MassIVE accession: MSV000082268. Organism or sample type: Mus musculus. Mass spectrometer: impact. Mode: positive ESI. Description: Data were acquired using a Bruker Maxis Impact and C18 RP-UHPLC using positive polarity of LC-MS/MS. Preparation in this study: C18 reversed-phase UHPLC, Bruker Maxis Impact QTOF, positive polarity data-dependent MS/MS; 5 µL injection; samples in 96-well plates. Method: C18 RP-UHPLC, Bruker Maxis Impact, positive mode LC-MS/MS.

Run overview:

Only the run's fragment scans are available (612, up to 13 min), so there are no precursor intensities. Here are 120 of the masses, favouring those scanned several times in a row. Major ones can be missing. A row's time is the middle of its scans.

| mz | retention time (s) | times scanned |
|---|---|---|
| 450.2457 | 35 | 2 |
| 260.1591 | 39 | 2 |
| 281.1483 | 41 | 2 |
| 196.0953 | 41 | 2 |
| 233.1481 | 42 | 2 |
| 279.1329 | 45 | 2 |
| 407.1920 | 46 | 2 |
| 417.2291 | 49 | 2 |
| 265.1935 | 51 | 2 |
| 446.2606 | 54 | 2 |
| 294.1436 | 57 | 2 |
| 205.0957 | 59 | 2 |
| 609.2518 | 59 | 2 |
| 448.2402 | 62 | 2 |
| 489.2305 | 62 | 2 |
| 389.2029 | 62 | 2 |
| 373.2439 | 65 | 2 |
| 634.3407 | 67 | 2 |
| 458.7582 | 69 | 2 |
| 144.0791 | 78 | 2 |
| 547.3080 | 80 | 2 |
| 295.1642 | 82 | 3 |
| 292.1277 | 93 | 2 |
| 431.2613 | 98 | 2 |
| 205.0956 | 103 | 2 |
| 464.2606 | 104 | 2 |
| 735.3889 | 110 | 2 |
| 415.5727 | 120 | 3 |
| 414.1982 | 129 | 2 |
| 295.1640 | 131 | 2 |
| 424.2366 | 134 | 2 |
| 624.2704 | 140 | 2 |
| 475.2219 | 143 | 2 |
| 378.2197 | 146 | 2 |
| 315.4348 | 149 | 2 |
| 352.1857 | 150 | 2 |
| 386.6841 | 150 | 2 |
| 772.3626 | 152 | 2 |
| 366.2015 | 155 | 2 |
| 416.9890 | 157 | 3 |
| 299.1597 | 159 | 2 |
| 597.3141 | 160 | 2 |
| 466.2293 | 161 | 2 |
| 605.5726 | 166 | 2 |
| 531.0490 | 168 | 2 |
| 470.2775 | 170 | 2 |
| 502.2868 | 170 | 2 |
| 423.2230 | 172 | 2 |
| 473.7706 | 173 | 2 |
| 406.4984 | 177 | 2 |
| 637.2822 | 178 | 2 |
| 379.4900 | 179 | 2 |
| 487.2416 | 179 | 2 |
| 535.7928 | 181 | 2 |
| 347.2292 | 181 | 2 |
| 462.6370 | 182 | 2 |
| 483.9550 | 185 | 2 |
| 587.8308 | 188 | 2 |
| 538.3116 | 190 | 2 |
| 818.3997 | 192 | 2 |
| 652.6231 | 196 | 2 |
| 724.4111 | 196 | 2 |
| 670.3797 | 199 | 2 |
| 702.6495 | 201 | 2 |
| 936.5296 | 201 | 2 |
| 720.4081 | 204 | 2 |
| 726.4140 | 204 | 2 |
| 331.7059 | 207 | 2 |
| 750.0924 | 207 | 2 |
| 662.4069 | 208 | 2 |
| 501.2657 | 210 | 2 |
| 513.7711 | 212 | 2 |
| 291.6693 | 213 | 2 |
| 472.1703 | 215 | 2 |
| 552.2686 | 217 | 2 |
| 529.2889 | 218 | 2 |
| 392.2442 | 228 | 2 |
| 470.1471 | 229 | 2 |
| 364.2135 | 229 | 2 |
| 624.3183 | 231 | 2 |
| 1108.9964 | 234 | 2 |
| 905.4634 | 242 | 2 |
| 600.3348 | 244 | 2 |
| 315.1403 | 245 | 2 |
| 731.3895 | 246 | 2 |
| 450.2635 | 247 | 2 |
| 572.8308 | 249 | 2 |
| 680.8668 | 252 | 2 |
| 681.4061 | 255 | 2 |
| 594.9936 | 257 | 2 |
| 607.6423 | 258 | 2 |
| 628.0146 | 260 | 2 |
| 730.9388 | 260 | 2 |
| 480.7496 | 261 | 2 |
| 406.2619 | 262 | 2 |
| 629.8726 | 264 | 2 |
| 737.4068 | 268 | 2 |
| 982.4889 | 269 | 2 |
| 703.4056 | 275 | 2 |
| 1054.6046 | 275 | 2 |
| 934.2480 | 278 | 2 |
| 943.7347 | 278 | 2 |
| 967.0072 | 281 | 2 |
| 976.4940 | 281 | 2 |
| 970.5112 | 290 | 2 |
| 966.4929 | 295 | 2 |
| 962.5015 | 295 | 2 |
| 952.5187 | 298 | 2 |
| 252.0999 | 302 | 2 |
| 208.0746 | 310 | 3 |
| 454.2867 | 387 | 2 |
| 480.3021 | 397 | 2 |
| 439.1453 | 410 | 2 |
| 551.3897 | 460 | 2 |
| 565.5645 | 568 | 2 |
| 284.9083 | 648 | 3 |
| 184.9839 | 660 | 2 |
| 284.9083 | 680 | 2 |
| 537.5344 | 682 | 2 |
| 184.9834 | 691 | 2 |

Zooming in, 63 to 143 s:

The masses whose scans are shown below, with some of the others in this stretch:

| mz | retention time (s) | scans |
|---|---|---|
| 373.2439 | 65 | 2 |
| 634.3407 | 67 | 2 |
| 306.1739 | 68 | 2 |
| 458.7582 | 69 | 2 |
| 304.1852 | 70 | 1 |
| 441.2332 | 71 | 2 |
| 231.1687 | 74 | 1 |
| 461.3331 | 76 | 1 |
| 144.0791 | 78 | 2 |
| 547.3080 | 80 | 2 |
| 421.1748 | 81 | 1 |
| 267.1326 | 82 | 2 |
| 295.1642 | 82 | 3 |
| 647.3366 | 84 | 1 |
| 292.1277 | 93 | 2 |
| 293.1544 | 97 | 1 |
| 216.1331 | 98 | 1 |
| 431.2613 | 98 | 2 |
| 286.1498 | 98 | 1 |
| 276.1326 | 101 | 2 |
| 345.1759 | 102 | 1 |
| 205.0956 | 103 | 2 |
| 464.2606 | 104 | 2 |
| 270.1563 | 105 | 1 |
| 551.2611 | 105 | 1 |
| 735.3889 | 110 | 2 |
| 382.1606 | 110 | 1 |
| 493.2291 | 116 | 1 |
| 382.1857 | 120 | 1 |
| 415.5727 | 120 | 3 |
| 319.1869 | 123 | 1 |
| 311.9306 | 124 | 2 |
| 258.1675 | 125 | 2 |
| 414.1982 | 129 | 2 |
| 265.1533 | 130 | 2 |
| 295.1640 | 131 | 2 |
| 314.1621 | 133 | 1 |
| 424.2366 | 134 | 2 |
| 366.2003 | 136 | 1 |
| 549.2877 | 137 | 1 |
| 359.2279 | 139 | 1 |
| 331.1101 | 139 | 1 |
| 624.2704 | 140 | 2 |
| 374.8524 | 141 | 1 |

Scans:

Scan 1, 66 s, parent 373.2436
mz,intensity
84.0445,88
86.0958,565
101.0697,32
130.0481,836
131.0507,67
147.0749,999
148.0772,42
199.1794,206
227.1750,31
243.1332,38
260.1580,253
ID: C17H33N4O5+; most likely C17H32N4O5 as [M+H]+. No structure assigned. Likely class: Polypeptides.
Fragment ions:
  260.1580 = C11H22N3O4+ loss of C6H11NO
  199.1794 = C11H23N2O+ loss of C6H10N2O4
  147.0749 = C5H11N2O3+
  130.0481 = C5H8NO3+
  86.0958 = C5H12N+
  84.0445 = C4H6NO+
Candidates for C17H32N4O5 [M+H]+, with the chance of each:
  Leu-Leu-Gln, CC(C)CC(N)C(=O)NC(CC(C)C)C(=O)NC(CCC(N)=O)C(=O)O, p=12%
  Ile-Ile-Gln, CCC(C)C(N)C(=O)NC(C(=O)NC(CCC(N)=O)C(=O)O)C(C)CC, p=9%
  Leu-Ile-Gln, CCC(C)C(NC(=O)C(N)CC(C)C)C(=O)NC(CCC(N)=O)C(=O)O, p=8%
  Ile-Leu-Gln, CCC(C)C(N)C(=O)NC(CC(C)C)C(=O)NC(CCC(N)=O)C(=O)O, p=7%
  other, p=64%

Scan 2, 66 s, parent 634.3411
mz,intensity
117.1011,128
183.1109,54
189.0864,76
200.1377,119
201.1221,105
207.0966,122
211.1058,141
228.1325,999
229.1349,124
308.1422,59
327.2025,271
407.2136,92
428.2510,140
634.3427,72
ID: C26H48N7O11+; most likely C26H47N7O11 as [M+H]+. No structure assigned. Likely class: Carboxylic acids and derivatives.
Fragment ions:
  428.2510 = C24H34N3O4+
  407.2136 = C21H31N2O6+
  327.2025 = C20H27N2O2+
  228.1325 = C10H18N3O3+
  211.1058 = C10H15N2O3+
  201.1221 = C9H17N2O3+
  200.1377 = C9H18N3O2+
  183.1109 = C9H15N2O2+
  117.1011 = C5H13N2O+
Candidates for C26H47N7O11 [M+H]+, with the chance of each:
  CC(C)C(N)C(=O)NC(CCC(N)=O)C(=O)NC(C(=O)NC(C(=O)NC(CO)C(=O)NC(C(=O)O)C(C)O)C(C)O)C(C)C (in silico), p=17%
  other, p=83%

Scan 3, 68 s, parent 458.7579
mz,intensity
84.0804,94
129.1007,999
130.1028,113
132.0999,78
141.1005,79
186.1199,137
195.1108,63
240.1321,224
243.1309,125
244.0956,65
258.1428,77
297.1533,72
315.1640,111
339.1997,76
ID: Low-mass fragments fit 84.0804 C5H10N+. Formula: undetermined. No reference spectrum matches.

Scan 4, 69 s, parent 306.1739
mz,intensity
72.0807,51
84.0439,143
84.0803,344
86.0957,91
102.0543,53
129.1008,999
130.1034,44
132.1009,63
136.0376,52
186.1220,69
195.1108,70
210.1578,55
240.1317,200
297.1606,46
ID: Low-mass fragments fit 102.0543 C4H8NO2+, 86.0957 C5H12N+, 84.0803 C5H10N+, 84.0439 C4H6NO+, 72.0807 C4H10N+. Formula: undetermined. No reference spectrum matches.

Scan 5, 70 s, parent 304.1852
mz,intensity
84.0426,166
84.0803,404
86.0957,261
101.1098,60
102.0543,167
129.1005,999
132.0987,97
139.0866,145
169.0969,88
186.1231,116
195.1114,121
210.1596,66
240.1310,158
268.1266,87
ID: C13H26N3O5+; most likely C13H25N3O5 as [M+H]+. No structure assigned. A better scan would help confirm this.
Fragment ions:
  240.1310 = C11H18N3O3+
  210.1596 = C11H20N3O+ loss of C2H6O4
  195.1114 = C10H15N2O2+
  102.0543 = C4H8NO2+
  86.0957 = C5H12N+
  84.0803 = C5H10N+
  84.0426 = C4H6NO+
Candidates for C13H25N3O5 [M+H]+, with the chance of each:
  Ala-Thr-Leu, CC(C)CC(NC(=O)C(NC(=O)C(C)N)C(C)O)C(=O)O, p=10%
  Thr-Ala-Leu, CC(C)CC(NC(=O)C(C)NC(=O)C(N)C(C)O)C(=O)O, p=5%
  Ala-Thr-Ile, CCC(C)C(NC(=O)C(NC(=O)C(C)N)C(C)O)C(=O)O, p=4%
  other, p=81%

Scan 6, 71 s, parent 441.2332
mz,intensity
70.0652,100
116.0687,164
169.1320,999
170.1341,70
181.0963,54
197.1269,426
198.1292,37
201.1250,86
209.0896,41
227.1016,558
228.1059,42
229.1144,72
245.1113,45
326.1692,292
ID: C20H33N4O7+; most likely C20H32N4O7 as [M+H]+. No structure assigned.
Fragment ions:
  326.1692 = C15H24N3O5+ loss of C5H9NO2
  245.1113 = C10H17N2O5+ loss of C10H16N2O2
  229.1144 = C10H17N2O4+
  227.1016 = C10H15N2O4+
  209.0896 = C10H13N2O3+
  201.1250 = C14H17O+
  197.1269 = C10H17N2O2+
  181.0963 = C9H13N2O2+
  169.1320 = C9H17N2O+
  116.0687 = C5H10NO2+
  70.0652 = C4H8N+
Candidates for C20H32N4O7 [M+H]+, with the chance of each:
  CC(C)C(NC(=O)C1CCCN1)C(=O)NC(CCC(=O)O)C(=O)N1CCCC1C(=O)O (in silico), p=22%
  other, p=78%

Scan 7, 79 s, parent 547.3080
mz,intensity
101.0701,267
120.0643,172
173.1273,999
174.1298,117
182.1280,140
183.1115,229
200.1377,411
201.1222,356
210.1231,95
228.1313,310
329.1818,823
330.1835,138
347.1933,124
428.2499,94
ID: C23H43N6O9+; most likely C23H42N6O9 as [M+H]+. No structure assigned. Likely class: Carboxylic acids and derivatives.
Fragment ions:
  228.1313 = C10H18N3O3+
  201.1222 = C9H17N2O3+
  200.1377 = C9H18N3O2+
  183.1115 = C9H15N2O2+
  173.1273 = C8H17N2O2+
  120.0643 = C4H10NO3+
  101.0701 = C4H9N2O+
Candidates for C23H42N6O9 [M+H]+, with the chance of each:
  CC(C)C(NC(=O)C(CCC(N)=O)NC(=O)C(NC(=O)C(N)C(C)O)C(C)C)C(=O)NC(C(=O)O)C(C)O (in silico), p=18%
  other, p=82%

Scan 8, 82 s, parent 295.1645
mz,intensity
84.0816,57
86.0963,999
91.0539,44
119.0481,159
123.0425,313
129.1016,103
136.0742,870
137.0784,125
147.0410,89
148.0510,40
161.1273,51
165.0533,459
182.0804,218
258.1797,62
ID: Tentatively H-Leu-Tyr-OH, CC(C)CC(N)C(=O)NC(Cc1ccc(O)cc1)C(=O)O or a related isomer (C15H22N2O4, [M+H]+). Likely class: Carboxylic acids and derivatives.
Fragment ions:
  182.0804 = C9H12NO3+ loss of C6H11NO
  165.0533 = C9H9O3+ loss of C6H14N2O
  161.1273 = C7H17N2O2+ loss of C8H6O2
  123.0425 = C7H7O2+ loss of C8H16N2O2
  119.0481 = C8H7O+ loss of C7H16N2O3
  91.0539 = C7H7+
  86.0963 = C5H12N+

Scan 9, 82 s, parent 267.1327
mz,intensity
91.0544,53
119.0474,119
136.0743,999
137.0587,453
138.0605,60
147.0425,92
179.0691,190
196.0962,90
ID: Tentatively COC(=O)C(Cc1ccc(O)cc1)NC(=O)C(C)N or a related isomer (C13H18N2O4, [M+H]+). Likely class: Carboxylic acids and derivatives.
Fragment ions:
  196.0962 = C10H14NO3+ loss of C3H5NO
  179.0691 = C10H11O3+ loss of C3H8N2O
  147.0425 = C9H7O2+ loss of C4H12N2O2
  137.0587 = C8H9O2+ loss of C5H10N2O2
  119.0474 = C8H7O+ loss of C5H12N2O3
  91.0544 = C7H7+ loss of C6H12N2O4

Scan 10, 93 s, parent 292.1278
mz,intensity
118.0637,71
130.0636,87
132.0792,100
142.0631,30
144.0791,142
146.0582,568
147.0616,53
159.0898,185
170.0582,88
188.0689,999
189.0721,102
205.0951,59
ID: Tentatively NC(CO)C(=O)NC(Cc1c[nH]c2ccccc12)C(=O)O or a related isomer (C14H17N3O4, [M+H]+). Likely class: Carboxylic acids and derivatives.
Fragment ions:
  205.0951 = C11H13N2O2+ loss of C3H5NO2
  188.0689 = C11H10NO2+ loss of C3H8N2O2
  170.0582 = C11H8NO+ loss of C3H10N2O3
  159.0898 = C10H11N2+ loss of C4H7NO4
  146.0582 = C9H8NO+ loss of C5H10N2O3
  144.0791 = C10H10N+ loss of C4H8N2O4
  132.0792 = C9H10N+ loss of C5H8N2O4
  130.0636 = C9H8N+ loss of C5H10N2O4
  118.0637 = C8H8N+ loss of C6H10N2O4

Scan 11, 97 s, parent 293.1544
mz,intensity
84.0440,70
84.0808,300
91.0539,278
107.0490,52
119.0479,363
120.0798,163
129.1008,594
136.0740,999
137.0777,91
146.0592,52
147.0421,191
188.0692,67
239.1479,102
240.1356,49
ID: Low-mass fragments fit 107.0490 C7H7O+, 91.0539 C7H7+, 84.0808 C5H10N+, 84.0440 C4H6NO+. Formula: undetermined. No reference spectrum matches.

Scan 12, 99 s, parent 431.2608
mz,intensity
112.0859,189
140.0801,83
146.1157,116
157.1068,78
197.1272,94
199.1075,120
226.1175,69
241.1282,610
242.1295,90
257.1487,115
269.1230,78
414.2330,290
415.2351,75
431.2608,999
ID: C18H35N6O6+; most likely C18H34N6O6 as [M+H]+. No structure assigned. Likely class: Polypeptides.
Fragment ions:
  431.2608 = C18H35N6O6+ (precursor)
  414.2330 = C18H32N5O6+ loss of NH3
  197.1272 = C10H17N2O2+
  157.1068 = C6H13N4O+
  146.1157 = C7H16NO2+
  140.0801 = C6H10N3O+
  112.0859 = C5H10N3+

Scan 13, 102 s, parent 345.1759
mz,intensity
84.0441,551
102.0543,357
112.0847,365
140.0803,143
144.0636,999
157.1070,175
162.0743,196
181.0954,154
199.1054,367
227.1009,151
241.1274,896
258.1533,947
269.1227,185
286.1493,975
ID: Low-mass fragments fit 102.0543 C4H8NO2+, 84.0441 C4H6NO+. Formula: undetermined. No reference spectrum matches.

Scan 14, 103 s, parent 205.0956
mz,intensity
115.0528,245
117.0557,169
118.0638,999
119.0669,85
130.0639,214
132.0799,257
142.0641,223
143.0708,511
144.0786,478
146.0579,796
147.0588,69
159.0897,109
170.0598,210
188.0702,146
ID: [M+H]+, C11H12N2O2, NC(Cc1c[nH]c2ccccc12)C(=O)O, Tryptophan [level 2] A positional isomer or stereoisomer could give the same spectrum. Belongs to Indoles and derivatives.
Fragment ions:
  188.0702 = C11H10NO2+ loss of NH3
  159.0897 = C10H11N2+ tryptophan immonium
  146.0579 = C9H8NO+ loss of C2H5NO
  144.0786 = C10H10N+ loss of CH3NO2
  142.0641 = C10H8N+ loss of CH5NO2
  132.0799 = C9H10N+ (piece *Cc1c[nH]c2ccccc12)
  130.0639 = C9H8N+ indolylmethyl (quinolinium)
  118.0638 = C8H8N+ (piece *c1c[nH]c2ccccc12)
  115.0528 = C9H7+ loss of C2H6N2O2

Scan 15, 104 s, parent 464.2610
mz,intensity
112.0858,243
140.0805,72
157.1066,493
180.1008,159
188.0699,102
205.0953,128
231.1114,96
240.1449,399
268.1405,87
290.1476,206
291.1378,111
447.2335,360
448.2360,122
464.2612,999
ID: C21H34N7O5+; most likely C21H33N7O5 as [M+H]+. No structure assigned.
Fragment ions:
  464.2612 = C21H34N7O5+ (precursor)
  447.2335 = C21H31N6O5+ loss of NH3
  291.1378 = C9H19N6O5+ loss of C12H15N
  290.1476 = C15H20N3O3+ loss of C6H14N4O2
  268.1405 = C16H18N3O+ loss of C5H16N4O4
  231.1114 = C13H15N2O2+
  205.0953 = C11H13N2O2+
  188.0699 = C11H10NO2+
  180.1008 = C10H14NO2+
  157.1066 = C6H13N4O+
  140.0805 = C6H10N3O+
  112.0858 = C5H10N3+

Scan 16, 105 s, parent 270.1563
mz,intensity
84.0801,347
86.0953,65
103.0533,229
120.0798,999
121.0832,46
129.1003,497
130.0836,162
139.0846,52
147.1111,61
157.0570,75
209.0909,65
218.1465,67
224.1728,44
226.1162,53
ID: Low-mass fragments fit 120.0798 C8H10N+, 103.0533 C8H7+, 86.0953 C5H12N+, 84.0801 C5H10N+. Formula: undetermined. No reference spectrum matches.

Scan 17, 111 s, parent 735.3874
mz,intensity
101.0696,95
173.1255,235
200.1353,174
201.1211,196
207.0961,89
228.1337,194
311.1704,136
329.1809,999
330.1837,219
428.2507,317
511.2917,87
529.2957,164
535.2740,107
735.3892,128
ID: Ion formula probably C30H55N8O13+.
Fragment ions:
  735.3892 = C30H55N8O13+ (precursor)
  201.1211 = C9H17N2O3+
  101.0696 = C4H9N2O+

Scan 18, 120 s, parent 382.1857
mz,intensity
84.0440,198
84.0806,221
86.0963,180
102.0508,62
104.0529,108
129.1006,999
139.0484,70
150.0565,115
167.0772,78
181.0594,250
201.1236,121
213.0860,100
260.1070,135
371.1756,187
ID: Low-mass fragments fit 86.0963 C5H12N+, 84.0806 C5H10N+, 84.0440 C4H6NO+. Formula: undetermined. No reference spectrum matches.

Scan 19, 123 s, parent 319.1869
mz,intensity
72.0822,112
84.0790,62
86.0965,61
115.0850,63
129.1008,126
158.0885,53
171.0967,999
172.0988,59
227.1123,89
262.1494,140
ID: Low-mass fragments fit 115.0850 C5H11N2O+, 86.0965 C5H12N+, 84.0790 C5H10N+. Formula: undetermined. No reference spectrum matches.

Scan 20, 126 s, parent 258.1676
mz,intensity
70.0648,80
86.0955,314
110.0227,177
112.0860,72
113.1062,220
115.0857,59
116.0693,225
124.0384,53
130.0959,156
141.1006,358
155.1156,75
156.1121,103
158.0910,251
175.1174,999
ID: Ion formula probably C13H24NO4+. This spectrum alone may not be enough to confirm it.
Fragment ions:
  124.0384 = C6H6NO2+
  116.0693 = C5H10NO2+ loss of C8H14O2
  110.0227 = C5H4NO2+
  86.0955 = C5H12N+ loss of C8H12O4
  70.0648 = C4H8N+ loss of C9H16O4
Candidates for C13H23NO4 [M+H]+, with the chance of each:
  4-oxo-4-(2,2,6,6-tetramethylpiperidin-4-yl)oxybutanoic acid, CC1(C)CC(OC(=O)CCC(=O)O)CC(C)(C)N1, p=26%
  other, p=74%

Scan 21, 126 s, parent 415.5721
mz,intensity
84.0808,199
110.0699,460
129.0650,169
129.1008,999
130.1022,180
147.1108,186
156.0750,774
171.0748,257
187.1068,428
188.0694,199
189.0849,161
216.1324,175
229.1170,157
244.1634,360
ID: Low-mass fragments fit 84.0808 C5H10N+. Formula: undetermined. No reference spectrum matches.

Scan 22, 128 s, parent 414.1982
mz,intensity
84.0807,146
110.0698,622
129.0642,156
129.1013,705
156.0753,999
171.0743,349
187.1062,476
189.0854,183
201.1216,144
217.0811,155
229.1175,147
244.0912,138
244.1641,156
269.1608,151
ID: Low-mass fragments fit 84.0807 C5H10N+. Formula: undetermined. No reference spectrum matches.

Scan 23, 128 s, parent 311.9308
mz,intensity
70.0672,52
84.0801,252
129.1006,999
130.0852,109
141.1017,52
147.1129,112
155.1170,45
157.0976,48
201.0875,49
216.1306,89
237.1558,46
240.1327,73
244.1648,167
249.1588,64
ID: Low-mass fragments fit 84.0801 C5H10N+. Formula: undetermined. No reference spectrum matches.

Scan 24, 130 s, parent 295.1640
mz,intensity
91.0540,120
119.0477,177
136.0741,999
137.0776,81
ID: Putatively H-Tyr-Leu-OH (C15H22N2O4, [M+H]+): CC(C)CC(NC(=O)C(N)Cc1ccc(O)cc1)C(=O)O The spectrum does not separate it from H-Tyr-Ile-OH (CCC(C)C(NC(=O)C(N)Cc1ccc(O)cc1)C(=O)O). Compound class: Carboxylic acids and derivatives.
Fragment ions:
  119.0477 = C8H7O+ loss of C7H16N2O3
  91.0540 = C7H7+

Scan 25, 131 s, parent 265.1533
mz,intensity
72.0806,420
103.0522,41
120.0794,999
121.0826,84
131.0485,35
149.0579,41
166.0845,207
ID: C14H21N2O3+; most likely C14H20N2O3 as [M+H]+. No structure assigned. Likely class: Carboxylic acids and derivatives.
Fragment ions:
  166.0845 = C9H12NO2+ loss of C5H9NO
  149.0579 = C9H9O2+ loss of C5H12N2O
  120.0794 = C8H10N+ loss of C6H11NO3
  103.0522 = C8H7+ loss of C6H14N2O3
  72.0806 = C4H10N+ loss of C10H11NO3
Candidates for C14H20N2O3 [M+H]+, with the chance of each:
  Valylphenylalanine, CC(C)C(N)C(=O)NC(Cc1ccccc1)C(=O)O, p=10%
  other, p=90%

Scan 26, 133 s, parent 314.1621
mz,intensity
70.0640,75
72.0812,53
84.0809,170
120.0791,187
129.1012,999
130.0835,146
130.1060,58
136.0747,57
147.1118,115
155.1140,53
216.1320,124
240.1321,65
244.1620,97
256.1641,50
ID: Low-mass fragments fit 84.0809 C5H10N+, 72.0812 C4H10N+, 70.0640 C4H8N+. Formula: undetermined. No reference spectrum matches.

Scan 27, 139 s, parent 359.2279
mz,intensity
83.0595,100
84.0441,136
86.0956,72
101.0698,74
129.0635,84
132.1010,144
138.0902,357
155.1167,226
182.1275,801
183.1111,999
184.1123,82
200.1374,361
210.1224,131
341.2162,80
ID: Tentatively Gln-Val-Leu, CC(C)CC(NC(=O)C(NC(=O)C(N)CCC(N)=O)C(C)C)C(=O)O or a related isomer (C16H30N4O5, [M+H]+). Likely class: Carboxylic acids and derivatives.
Fragment ions:
  341.2162 = C16H29N4O4+ loss of H2O
  210.1224 = C10H16N3O2+ loss of C6H15NO3
  200.1374 = C9H18N3O2+ loss of C7H13NO3
  183.1111 = C9H15N2O2+ loss of C7H16N2O3
  182.1275 = C9H16N3O+ loss of C7H15NO4
  155.1167 = C8H15N2O+
  138.0902 = C8H12NO+
  132.1010 = C6H14NO2+
  129.0635 = C5H9N2O2+
  101.0698 = C4H9N2O+
  86.0956 = C5H12N+
  84.0441 = C4H6NO+
  83.0595 = C4H7N2+
Candidates for C16H30N4O5 [M+H]+, with the chance of each:
  Gln-Val-Leu, CC(C)CC(NC(=O)C(NC(=O)C(N)CCC(N)=O)C(C)C)C(=O)O, p=37%
  Gln-Val-Ile, CCC(C)C(NC(=O)C(NC(=O)C(N)CCC(N)=O)C(C)C)C(=O)O, p=11%
  other, p=52%

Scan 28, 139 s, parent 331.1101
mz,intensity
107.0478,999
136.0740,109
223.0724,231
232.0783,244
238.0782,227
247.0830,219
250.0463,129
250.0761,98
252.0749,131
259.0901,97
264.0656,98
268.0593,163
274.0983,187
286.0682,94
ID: C17H19N2O3S+; most likely C17H18N2O3S as [M+H]+. No structure assigned. A better scan would help confirm this.
Fragment ions:
  264.0656 = C13H14NO3S+ loss of C4H5N
  247.0830 = C16H11N2O+
  232.0783 = C13H14NOS+ loss of C4H5NO2
  223.0724 = C15H11O2+ loss of C2H8N2OS
  107.0478 = C7H7O+

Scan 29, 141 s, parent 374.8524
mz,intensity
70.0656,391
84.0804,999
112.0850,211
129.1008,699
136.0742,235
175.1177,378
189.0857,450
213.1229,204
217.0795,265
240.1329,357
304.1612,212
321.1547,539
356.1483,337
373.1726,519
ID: Low-mass fragments fit 84.0804 C5H10N+, 70.0656 C4H8N+. Formula: undetermined. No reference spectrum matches.

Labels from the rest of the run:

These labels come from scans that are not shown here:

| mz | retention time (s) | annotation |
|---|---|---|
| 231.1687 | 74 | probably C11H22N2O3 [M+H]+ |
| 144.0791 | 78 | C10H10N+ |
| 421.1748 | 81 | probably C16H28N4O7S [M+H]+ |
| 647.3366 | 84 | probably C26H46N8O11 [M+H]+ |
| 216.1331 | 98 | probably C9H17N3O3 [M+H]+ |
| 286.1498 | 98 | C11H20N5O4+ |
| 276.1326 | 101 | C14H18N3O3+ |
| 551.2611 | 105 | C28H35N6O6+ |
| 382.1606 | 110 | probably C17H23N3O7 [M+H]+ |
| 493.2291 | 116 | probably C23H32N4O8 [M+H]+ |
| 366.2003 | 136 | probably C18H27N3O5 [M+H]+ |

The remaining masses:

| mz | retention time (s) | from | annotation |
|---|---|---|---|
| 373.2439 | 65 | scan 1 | probably C17H32N4O5 [M+H]+ |
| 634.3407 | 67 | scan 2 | probably C26H47N7O11 [M+H]+ |
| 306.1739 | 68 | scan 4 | unknown |
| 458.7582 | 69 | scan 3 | unknown |
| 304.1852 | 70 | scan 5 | probably C13H25N3O5 [M+H]+ |
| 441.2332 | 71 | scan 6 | probably C20H32N4O7 [M+H]+ |
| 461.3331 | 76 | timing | probably [2M+H]+ of the molecule that gives 231.1687 (C11H22N2O3) |
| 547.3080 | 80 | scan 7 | probably C23H42N6O9 [M+H]+ |
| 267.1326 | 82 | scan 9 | tentatively COC(=O)C(Cc1ccc(O)cc1)NC(=O)C(C)N or an isomer, C13H18N2O4 [M+H]+ |
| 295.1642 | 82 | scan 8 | tentatively H-Leu-Tyr-OH or an isomer, C15H22N2O4 [M+H]+ |
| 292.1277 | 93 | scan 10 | tentatively NC(CO)C(=O)NC(Cc1c[nH]c2ccccc12)C(=O)O or an isomer, C14H17N3O4 [M+H]+ |
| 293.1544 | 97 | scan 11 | unknown |
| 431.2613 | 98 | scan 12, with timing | probably [2M+H]+ of the molecule that gives 216.1331 (C9H17N3O3) |
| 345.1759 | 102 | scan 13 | unknown |
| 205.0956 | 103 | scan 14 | putatively Tryptophan, C11H12N2O2 [M+H]+ |
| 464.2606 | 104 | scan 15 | probably C21H33N7O5 [M+H]+ |
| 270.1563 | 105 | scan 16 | unknown |
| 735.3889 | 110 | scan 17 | tentatively C30H55N8O13+ |
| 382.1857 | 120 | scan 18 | unknown |
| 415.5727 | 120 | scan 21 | unknown |
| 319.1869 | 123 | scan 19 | unknown |
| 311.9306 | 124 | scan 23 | unknown |
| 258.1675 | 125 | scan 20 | tentatively C13H24NO4+ |
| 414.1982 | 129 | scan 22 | unknown |
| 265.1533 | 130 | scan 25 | probably C14H20N2O3 [M+H]+ |
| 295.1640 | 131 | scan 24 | putatively H-Tyr-Leu-OH or an isomer, C15H22N2O4 [M+H]+ |
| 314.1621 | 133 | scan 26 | unknown |
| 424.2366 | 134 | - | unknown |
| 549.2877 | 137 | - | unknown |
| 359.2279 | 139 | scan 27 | tentatively Gln-Val-Leu or an isomer, C16H30N4O5 [M+H]+ |
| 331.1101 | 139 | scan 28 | probably C17H18N2O3S [M+H]+ |
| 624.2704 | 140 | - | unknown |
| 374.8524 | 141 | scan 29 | unknown |

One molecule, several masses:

- At 74 s, 2 masses probably come from one molecule, C11H22N2O3: 231.1687 [M+H]+ and 461.3331 [2M+H]+.
- At 98 s, 2 masses probably come from one molecule, C9H17N3O3: 216.1331 [M+H]+ and 431.2613 [2M+H]+.